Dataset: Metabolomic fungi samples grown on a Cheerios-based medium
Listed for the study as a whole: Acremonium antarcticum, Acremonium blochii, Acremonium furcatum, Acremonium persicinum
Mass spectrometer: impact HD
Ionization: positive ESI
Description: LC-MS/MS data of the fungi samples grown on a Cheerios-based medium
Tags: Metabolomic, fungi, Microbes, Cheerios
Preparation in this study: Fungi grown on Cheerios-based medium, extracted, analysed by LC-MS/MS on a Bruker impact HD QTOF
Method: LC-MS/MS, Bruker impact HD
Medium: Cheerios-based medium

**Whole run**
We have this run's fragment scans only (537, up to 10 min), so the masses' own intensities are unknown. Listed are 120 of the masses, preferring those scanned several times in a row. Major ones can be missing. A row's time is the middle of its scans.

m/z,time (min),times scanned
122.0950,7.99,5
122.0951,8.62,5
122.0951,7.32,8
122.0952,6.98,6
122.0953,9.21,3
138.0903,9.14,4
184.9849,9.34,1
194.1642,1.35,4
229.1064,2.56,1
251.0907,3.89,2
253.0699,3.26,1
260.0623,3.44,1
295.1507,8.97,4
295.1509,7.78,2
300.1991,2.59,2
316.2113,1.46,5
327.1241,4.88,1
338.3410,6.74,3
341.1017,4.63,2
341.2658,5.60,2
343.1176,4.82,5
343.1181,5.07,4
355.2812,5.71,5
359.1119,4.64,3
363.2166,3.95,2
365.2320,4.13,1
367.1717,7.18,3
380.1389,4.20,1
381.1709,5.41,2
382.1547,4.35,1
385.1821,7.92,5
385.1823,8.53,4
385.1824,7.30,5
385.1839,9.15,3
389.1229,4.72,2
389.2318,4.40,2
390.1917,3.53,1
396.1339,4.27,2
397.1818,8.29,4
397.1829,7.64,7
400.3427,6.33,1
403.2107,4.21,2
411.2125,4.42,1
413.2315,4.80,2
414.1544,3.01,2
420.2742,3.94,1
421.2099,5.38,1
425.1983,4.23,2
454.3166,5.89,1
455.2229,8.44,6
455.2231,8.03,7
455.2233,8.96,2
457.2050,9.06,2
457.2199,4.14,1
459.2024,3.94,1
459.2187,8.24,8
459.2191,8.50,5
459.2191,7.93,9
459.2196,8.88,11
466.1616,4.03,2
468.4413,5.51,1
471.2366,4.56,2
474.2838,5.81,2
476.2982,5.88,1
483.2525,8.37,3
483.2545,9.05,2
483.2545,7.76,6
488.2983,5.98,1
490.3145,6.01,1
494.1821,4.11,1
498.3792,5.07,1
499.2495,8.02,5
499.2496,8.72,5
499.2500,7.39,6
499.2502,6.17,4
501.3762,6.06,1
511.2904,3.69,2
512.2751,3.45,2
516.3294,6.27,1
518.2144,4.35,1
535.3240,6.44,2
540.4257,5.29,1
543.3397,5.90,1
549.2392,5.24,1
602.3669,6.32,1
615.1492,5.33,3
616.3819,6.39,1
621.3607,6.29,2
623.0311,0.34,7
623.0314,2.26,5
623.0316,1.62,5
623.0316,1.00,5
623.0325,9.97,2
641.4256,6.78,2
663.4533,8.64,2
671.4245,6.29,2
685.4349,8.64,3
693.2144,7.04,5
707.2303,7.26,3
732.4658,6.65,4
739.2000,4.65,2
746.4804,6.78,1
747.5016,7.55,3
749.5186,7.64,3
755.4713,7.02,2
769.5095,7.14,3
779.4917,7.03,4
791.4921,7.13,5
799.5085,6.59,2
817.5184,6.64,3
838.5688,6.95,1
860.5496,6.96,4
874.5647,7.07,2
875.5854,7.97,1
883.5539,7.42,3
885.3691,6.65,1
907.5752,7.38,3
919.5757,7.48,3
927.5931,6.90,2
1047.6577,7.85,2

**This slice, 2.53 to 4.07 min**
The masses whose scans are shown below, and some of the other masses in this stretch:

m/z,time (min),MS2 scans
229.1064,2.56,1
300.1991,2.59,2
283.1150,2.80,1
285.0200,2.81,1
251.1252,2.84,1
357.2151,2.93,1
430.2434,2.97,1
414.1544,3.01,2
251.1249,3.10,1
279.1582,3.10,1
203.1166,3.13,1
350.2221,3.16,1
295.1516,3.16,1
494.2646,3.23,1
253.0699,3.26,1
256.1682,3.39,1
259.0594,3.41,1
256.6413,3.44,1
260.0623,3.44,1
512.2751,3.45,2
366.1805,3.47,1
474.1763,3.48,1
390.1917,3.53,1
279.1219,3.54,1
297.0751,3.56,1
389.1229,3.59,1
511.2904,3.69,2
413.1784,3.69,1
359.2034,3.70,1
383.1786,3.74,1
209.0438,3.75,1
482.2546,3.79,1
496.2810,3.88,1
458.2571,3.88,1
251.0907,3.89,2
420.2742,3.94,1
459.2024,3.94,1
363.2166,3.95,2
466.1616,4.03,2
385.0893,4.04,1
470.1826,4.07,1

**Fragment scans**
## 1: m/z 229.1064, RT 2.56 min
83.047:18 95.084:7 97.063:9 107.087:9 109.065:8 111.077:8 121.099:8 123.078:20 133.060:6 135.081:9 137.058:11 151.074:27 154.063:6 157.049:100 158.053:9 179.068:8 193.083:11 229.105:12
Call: C11H17O5+; most likely C11H16O5 as [M+H]+. No structure assigned. A better scan would help confirm this. Estimated probability 0.92.
Assigned peaks:
- 109.065 C7H9O+
- 137.058 C8H9O2+ loss of C3H8O3
- 151.074 C9H11O2+ loss of C2H6O3
- 157.049 C7H9O4+ loss of C4H8O
- 179.068 C10H11O3+
- 229.105 C11H17O5+ (precursor)
Candidates for C11H16O5 [M+H]+, with the chance of each:
- CCC(C)(O)c1oc(=O)cc(OC)c1CO (in silico): 13%
- other: 87%

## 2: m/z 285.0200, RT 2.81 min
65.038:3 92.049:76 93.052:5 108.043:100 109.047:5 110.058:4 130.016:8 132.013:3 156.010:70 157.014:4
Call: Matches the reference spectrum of Sulfachloropyridazine. Formula C10H9ClN4O2S, ion [M+H]+, structure Nc1ccc(S(=O)(=O)Nc2ccc(Cl)nn2)cc1.
Assigned peaks:
- 65.038 C5H5+
- 92.049 C6H6N+ from *c1ccc(N)cc1
- 108.043 C6H6NO+
- 130.016 C4H5ClN3+ from *Nc1ccc(Cl)nn1
- 156.010 C6H6NO2S+ from *S(=O)(=O)c1ccc(N)cc1

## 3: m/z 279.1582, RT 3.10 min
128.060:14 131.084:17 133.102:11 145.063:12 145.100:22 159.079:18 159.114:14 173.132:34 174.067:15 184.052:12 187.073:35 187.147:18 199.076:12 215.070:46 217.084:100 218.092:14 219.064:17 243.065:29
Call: The ion is C16H23O4+. Estimated probability 0.94.
Assigned peaks:
- 131.084 C10H11+
- 145.063 C10H9O+
- 145.100 C11H13+
- 159.079 C11H11O+
- 174.067 C11H10O2+•
- 187.147 C14H19+ loss of C2H4O4
- 217.084 C13H13O3+
- 218.092 C13H14O3+•

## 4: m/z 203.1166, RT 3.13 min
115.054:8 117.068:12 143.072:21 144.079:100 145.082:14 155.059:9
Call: Neutral formula C12H14N2O ([M+H]+); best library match N-Acetyltryptamine, SMILES CC(=O)NCCc1c[nH]c2ccccc12. Belongs to Organoheterocyclic compounds > Indoles and derivatives.
Assigned peaks:
- 115.054 C9H7+ loss of C3H8N2O
- 143.072 C10H9N+•
- 144.079 C10H10N+ from *CCc1c[nH]c2ccccc12
- 155.059 C10H7N2+

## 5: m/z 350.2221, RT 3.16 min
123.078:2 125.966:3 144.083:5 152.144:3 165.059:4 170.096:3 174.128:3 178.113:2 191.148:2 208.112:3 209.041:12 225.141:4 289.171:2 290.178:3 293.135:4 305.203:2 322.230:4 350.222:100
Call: Best ion formula, uncertain: C22H28N3O+. A better scan would help confirm this.

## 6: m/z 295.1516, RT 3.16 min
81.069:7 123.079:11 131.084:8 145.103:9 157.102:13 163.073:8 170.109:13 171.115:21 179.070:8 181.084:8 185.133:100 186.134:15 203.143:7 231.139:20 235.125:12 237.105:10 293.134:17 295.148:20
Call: Small ions: 81.069 C6H9+.

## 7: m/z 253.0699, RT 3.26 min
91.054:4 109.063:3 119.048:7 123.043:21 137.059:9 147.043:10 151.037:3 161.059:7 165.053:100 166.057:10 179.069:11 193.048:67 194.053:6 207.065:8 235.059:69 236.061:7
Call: C12H13O6+; most likely C12H12O6 as [M+H]+. No structure assigned. Estimated probability 0.93.
Assigned peaks:
- 91.054 C7H7+
- 119.048 C8H7O+
- 137.059 C8H9O2+
- 147.043 C9H7O2+
- 161.059 C10H9O2+ loss of C2H4O4
- 165.053 C9H9O3+ loss of C3H4O3
- 179.069 C10H11O3+ loss of C2H2O3
- 193.048 C10H9O4+ loss of C2H4O2
- 207.065 C11H11O4+ loss of CH2O2
- 235.059 C12H11O5+ loss of H2O

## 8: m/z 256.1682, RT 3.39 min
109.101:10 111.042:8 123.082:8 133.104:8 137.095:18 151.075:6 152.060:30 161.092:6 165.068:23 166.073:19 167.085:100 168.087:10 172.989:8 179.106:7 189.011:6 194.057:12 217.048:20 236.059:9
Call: The ion is C17H22NO+. Estimated probability 0.93. Class: Benzene and substituted derivatives. A better scan would help confirm this.
Assigned peaks:
- 109.101 C8H13+
- 137.095 C9H13O+
- 167.085 C13H11+ loss of C4H11NO

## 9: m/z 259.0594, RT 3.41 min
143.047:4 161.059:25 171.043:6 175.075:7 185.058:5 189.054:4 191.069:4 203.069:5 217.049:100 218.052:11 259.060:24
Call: C14H11O5+; most likely C14H10O5 as [M+H]+. No structure assigned. Estimated probability 0.99.
Assigned peaks:
- 161.059 C10H9O2+ loss of C4H2O3
- 171.043 C11H7O2+ loss of C3H4O3
- 175.075 C11H11O2+ loss of C3O3
- 185.058 C12H9O2+ loss of C2H2O3
- 189.054 C11H9O3+ loss of C3H2O2
- 203.069 C12H11O3+ loss of C2O2
- 217.049 C12H9O4+ loss of C2H2O
- 259.060 C14H11O5+ (precursor)

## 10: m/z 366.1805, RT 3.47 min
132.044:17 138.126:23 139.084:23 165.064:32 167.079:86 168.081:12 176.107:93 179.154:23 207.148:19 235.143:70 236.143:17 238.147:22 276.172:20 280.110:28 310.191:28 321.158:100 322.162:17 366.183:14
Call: [M+H]+ of C21H23N3O3; probably Brevianamide A, CC1(C)C2CC34CCCN3C(=O)C2(CC12Nc1ccccc1C2=O)N=C4O or a near isomer. Estimated probability 0.72. Class: Indoles and derivatives.
Assigned peaks:
- 132.044 C8H6NO+
- 165.064 C8H9N2O2+
- 167.079 C8H11N2O2+
- 176.107 C11H14NO+
- 179.154 C11H19N2+
- 207.148 C12H19N2O+
- 235.143 C13H19N2O2+
- 236.143 C17H18N+
- 276.172 C20H22N+ loss of CH2N2O3
- 310.191 C19H24N3O+ loss of C2O2
- 321.158 C20H21N2O2+ loss of CH3NO
- 366.183 C21H24N3O3+ (precursor)
Candidates for C21H23N3O3 [M+H]+, with the chance of each:
- Brevianamide A, CC1(C)C2CC34CCCN3C(=O)C2(CC12Nc1ccccc1C2=O)N=C4O: 46%
- Brevianamide C, CC(C)C1CC23CCCN2C(=O)C1(C=C1Nc2ccccc2C1=O)NC3=O: 12%
- Brevianamide Y, CC1(C)C2CC34CCCN3C(=O)C2(CC12C(=O)Nc1ccccc12)NC4=O: 8%
- Brevianamide D, CC(C)C1CC2(C=C3Nc4ccccc4C3=O)NC(=O)C13CCCN3C2=O: 7%
- other: 27%

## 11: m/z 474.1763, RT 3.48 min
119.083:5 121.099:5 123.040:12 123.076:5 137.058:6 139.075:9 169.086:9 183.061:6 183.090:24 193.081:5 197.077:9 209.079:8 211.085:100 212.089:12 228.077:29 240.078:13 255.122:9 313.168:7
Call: C25H24N5O5+; most likely C25H23N5O5 as [M+H]+. No structure assigned. Estimated probability 0.77. Class: Diazanaphthalenes.
Assigned peaks:
- 123.076 C3H11N2O3+
- 137.058 C8H9O2+
- 139.075 C8H11O2+
- 183.090 C12H11N2+
- 193.081 C6H13N2O5+
- 209.079 C11H13O4+
- 211.085 C13H11N2O+
- 228.077 C14H12O3+•
- 240.078 C15H12O3+•
- 313.168 C22H21N2+
Candidates for C25H23N5O5 [M+H]+, with the chance of each:
- Fumiquinazoline L, CC1(O)NC(=O)C(CC2(O)c3ccccc3N3C(=O)C4(CC4)NC32)n2c1nc1ccccc1c2=O: 19%
- other: 81%

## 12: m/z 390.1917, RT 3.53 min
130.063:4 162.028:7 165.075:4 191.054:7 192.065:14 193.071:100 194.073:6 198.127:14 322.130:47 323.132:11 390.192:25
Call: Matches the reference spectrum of Roquefortine C. Formula C22H23N5O2, ion [M+H]+, structure N1=C(O)C2CC3(C(C)(C)C=C)c4ccccc4NC3N2C(=O)C1=Cc1cnc[nH]1.
Assigned peaks:
- 162.028 C7H4N3O2+
- 165.075 C7H9N4O+
- 191.054 C8H7N4O2+
- 193.071 C8H9N4O2+
- 198.127 C14H16N+
- 390.192 C22H24N5O2+ (precursor)

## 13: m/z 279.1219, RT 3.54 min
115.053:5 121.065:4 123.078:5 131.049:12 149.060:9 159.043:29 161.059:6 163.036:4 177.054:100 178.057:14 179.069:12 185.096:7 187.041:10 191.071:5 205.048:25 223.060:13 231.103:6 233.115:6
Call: C15H19O5+; most likely C15H18O5 as [M+H]+. No structure assigned. Estimated probability 0.76.
Assigned peaks:
- 115.053 C9H7+
- 121.065 C8H9O+
- 131.049 C9H7O+
- 159.043 C10H7O2+
- 161.059 C10H9O2+
- 177.054 C10H9O3+
- 179.069 C10H11O3+
- 185.096 C13H13O+ loss of C2H6O4
- 205.048 C11H9O4+ loss of C4H10O
- 223.060 C11H11O5+ loss of C4H8
- 233.115 C14H17O3+ loss of CH2O2

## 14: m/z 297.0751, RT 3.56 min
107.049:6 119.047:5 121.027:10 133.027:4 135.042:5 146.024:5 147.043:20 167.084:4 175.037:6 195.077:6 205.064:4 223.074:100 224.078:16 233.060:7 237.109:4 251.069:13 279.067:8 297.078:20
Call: C17H13O5+; most likely C17H12O5 as [M+H]+. No structure assigned. Estimated probability 0.95.
Assigned peaks:
- 107.049 C7H7O+
- 121.027 C7H5O2+
- 133.027 C8H5O2+
- 147.043 C9H7O2+
- 167.084 C13H11+
- 223.074 C15H11O2+ loss of C2H2O3
- 251.069 C16H11O3+ loss of CH2O2

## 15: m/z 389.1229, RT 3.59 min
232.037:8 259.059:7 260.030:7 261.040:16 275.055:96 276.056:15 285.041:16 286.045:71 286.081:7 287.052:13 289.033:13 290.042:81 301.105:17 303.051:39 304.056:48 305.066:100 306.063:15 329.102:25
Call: C20H21O8+; most likely C20H20O8 as [M+H]+. No structure assigned. Estimated probability 0.97.
Assigned peaks:
- 259.059 C14H11O5+
- 275.055 C14H11O6+
- 286.045 C15H10O6+•
- 287.052 C15H11O6+
- 289.033 C14H9O7+
- 290.042 C14H10O7+•
- 301.105 C17H17O5+ loss of C3H4O3
- 304.056 C15H12O7+•
Candidates for C20H20O8 [M+H]+, with the chance of each:
- COc1c(O)c2c3c(c(O)cc(C)c3c1O)C(=O)C(O)(C(C)(C)C(C)=O)C2=O: 14%
- Isomer of aurantionone, COc1c(O)c2c3c(c(C)cc(O)c3c1O)C(=O)C(O)(C(C)(C)C(C)=O)C2=O: 14%
- peniciherqueinone, COc1c(O)c2c3c(c1O)C(=O)C1(O)C(=C3C(C)=C(O)C2=O)OC(C)C1(C)C: 4%
- other: 68%

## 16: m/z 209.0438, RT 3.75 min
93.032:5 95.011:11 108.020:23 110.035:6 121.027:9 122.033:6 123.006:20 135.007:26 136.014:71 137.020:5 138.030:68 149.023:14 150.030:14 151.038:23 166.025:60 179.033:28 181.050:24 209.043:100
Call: The ion is C10H9O5+. Estimated probability 1.00.
Assigned peaks:
- 95.011 C5H3O2+
- 108.020 C6H4O2+•
- 121.027 C7H5O2+ loss of C3H4O3
- 136.014 C7H4O3+•
- 138.030 C7H6O3+•
- 149.023 C8H5O3+ loss of C2H4O2
- 150.030 C8H6O3+•
- 151.038 C8H7O3+ loss of C2H2O2
- 166.025 C8H6O4+•
- 179.033 C9H7O4+ loss of CH2O
- 209.043 C10H9O5+ (precursor)

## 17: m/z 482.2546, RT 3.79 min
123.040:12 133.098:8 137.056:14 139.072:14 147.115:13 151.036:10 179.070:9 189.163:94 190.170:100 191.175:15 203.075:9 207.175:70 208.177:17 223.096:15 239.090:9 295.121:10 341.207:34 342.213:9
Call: No confident match or formula.

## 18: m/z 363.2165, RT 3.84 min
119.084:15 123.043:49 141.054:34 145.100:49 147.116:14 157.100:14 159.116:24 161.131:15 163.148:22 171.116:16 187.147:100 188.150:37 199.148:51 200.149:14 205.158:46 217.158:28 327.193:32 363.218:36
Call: C21H31O5+; most likely C21H30O5 as [M+H]+. No structure assigned. Estimated probability 0.98. Class: Naphthopyrans.
Assigned peaks:
- 141.054 C7H9O3+
- 145.100 C11H13+
- 147.116 C11H15+
- 157.100 C12H13+
- 159.116 C12H15+
- 161.131 C12H17+
- 171.116 C13H15+
- 187.147 C14H19+
- 199.148 C15H19+
- 205.158 C14H21O+
- 217.158 C15H21O+
- 327.193 C21H27O3+ loss of 2 H2O
- 363.218 C21H31O5+ (precursor)
Candidates for C21H30O5 [M+H]+, with the chance of each:
- CC1CC(=O)C2=C(O1)OC1(C)CCC3(O)C(C)(C)CCC(=O)C3(C)C1C2: 30%
- Talarolutin A, CC1CC(=O)C2=C(O1)OC1(C)CCC3C(C)(C)C(O)CC(=O)C3(C)C1C2: 17%
- other: 53%

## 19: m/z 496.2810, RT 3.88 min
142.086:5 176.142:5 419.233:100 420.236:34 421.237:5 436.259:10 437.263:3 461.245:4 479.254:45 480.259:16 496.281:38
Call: Mass differences fit C2H4O2 to 436.259. Small ions: 142.086 C7H12NO2+.

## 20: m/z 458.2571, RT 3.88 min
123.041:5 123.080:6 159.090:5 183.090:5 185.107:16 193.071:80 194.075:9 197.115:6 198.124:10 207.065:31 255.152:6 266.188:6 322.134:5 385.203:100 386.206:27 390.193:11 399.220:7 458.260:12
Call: Mass differences fit C5H8 to 390.193. Small ions: 159.090 C10H11N2+.

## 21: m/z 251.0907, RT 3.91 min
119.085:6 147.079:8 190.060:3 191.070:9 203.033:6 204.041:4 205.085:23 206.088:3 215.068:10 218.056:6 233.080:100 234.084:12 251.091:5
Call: Best structure, with high confidence: Citrinin, CC1=C2C(=COC(C)C2C)C(=O)C(C(=O)O)=C1O (C13H14O5, [M+H]+). Estimated probability 0.99.
Assigned peaks:
- 119.085 C9H11+
- 147.079 C10H11O+
- 191.070 C11H11O3+ loss of C2H4O2
- 203.033 C11H7O4+
- 205.085 C12H13O3+ loss of CH2O2
- 215.068 C13H11O3+ loss of 2 H2O
- 233.080 C13H13O4+ loss of H2O
- 251.091 C13H15O5+ (precursor)
Candidates for C13H14O5 [M+H]+, with the chance of each:
- Citrinin, CC1=C2C(=COC(C)C2C)C(=O)C(C(=O)O)=C1O: 99%
- other: 1%

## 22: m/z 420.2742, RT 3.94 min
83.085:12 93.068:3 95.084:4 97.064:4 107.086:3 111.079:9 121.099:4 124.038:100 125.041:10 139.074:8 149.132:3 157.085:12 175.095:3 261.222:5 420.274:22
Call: Ranked ion formulas (unconfirmed): C24H38NO5+, score 0.85. Under C24H38NO5+: peaks explained: 157.085 C8H13O3+, 139.074 C8H11O2+, 111.079 C7H11O+, 95.084 C7H11+, 83.085 C6H11+.

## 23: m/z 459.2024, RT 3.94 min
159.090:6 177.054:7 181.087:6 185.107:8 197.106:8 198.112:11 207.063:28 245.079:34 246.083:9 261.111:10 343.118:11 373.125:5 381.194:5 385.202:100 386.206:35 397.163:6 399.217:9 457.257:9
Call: Mass differences fit C2H2O3 to 385.202. Small ions: 159.090 C10H11N2+.

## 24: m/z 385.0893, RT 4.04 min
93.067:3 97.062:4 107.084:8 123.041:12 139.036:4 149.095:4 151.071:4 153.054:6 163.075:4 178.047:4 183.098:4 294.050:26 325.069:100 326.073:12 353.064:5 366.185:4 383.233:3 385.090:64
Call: C18H18O8, [M+Na]+: methyl asterrate or an isomer (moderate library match). COC(=O)c1cc(O)cc(OC)c1Oc1cc(C)cc(O)c1C(=O)OC.
Assigned peaks:
- 294.050 C17H10O5+•
- 325.069 C18H13O6+
- 385.090 C18H18NaO8+ (precursor)

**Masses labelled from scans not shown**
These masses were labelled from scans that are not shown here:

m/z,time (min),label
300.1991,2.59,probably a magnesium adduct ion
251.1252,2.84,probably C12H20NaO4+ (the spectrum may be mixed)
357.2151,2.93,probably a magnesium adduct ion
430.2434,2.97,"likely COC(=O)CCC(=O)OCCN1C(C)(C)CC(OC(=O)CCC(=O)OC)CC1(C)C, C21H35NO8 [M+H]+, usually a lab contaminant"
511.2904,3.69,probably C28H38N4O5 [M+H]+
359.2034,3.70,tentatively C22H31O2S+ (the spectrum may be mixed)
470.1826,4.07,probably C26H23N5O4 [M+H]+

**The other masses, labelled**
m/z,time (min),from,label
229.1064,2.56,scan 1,probably C11H16O5 [M+H]+
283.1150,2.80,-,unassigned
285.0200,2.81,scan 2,"putatively Sulfachloropyridazine, C10H9ClN4O2S [M+H]+, often an added standard"
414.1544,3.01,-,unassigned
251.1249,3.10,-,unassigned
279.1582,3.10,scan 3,C16H23O4+
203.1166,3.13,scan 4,"putatively N-Acetyltryptamine, C12H14N2O [M+H]+"
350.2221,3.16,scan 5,tentatively C22H28N3O+
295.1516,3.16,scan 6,unassigned
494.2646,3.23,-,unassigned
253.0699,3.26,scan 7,probably C12H12O6 [M+H]+
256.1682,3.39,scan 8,probably C17H22NO+
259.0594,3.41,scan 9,probably C14H10O5 [M+H]+
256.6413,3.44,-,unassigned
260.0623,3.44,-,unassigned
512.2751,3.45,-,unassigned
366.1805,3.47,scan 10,"likely Brevianamide A or an isomer, C21H23N3O3 [M+H]+"
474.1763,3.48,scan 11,probably C25H23N5O5 [M+H]+
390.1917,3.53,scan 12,"putatively Roquefortine C, C22H23N5O2 [M+H]+"
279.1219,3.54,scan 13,probably C15H18O5 [M+H]+
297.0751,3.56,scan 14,probably C17H12O5 [M+H]+
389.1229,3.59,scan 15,probably C20H20O8 [M+H]+
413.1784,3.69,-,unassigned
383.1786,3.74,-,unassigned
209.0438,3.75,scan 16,C10H9O5+
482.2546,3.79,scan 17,unassigned
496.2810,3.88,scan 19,unassigned
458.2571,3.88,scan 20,unassigned
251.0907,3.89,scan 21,"Citrinin, C13H14O5 [M+H]+"
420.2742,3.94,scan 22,unassigned
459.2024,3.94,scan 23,unassigned
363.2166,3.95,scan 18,probably C21H30O5 [M+H]+
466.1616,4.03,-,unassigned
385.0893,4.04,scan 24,"tentatively methyl asterrate or an isomer, C18H18O8 [M+Na]+"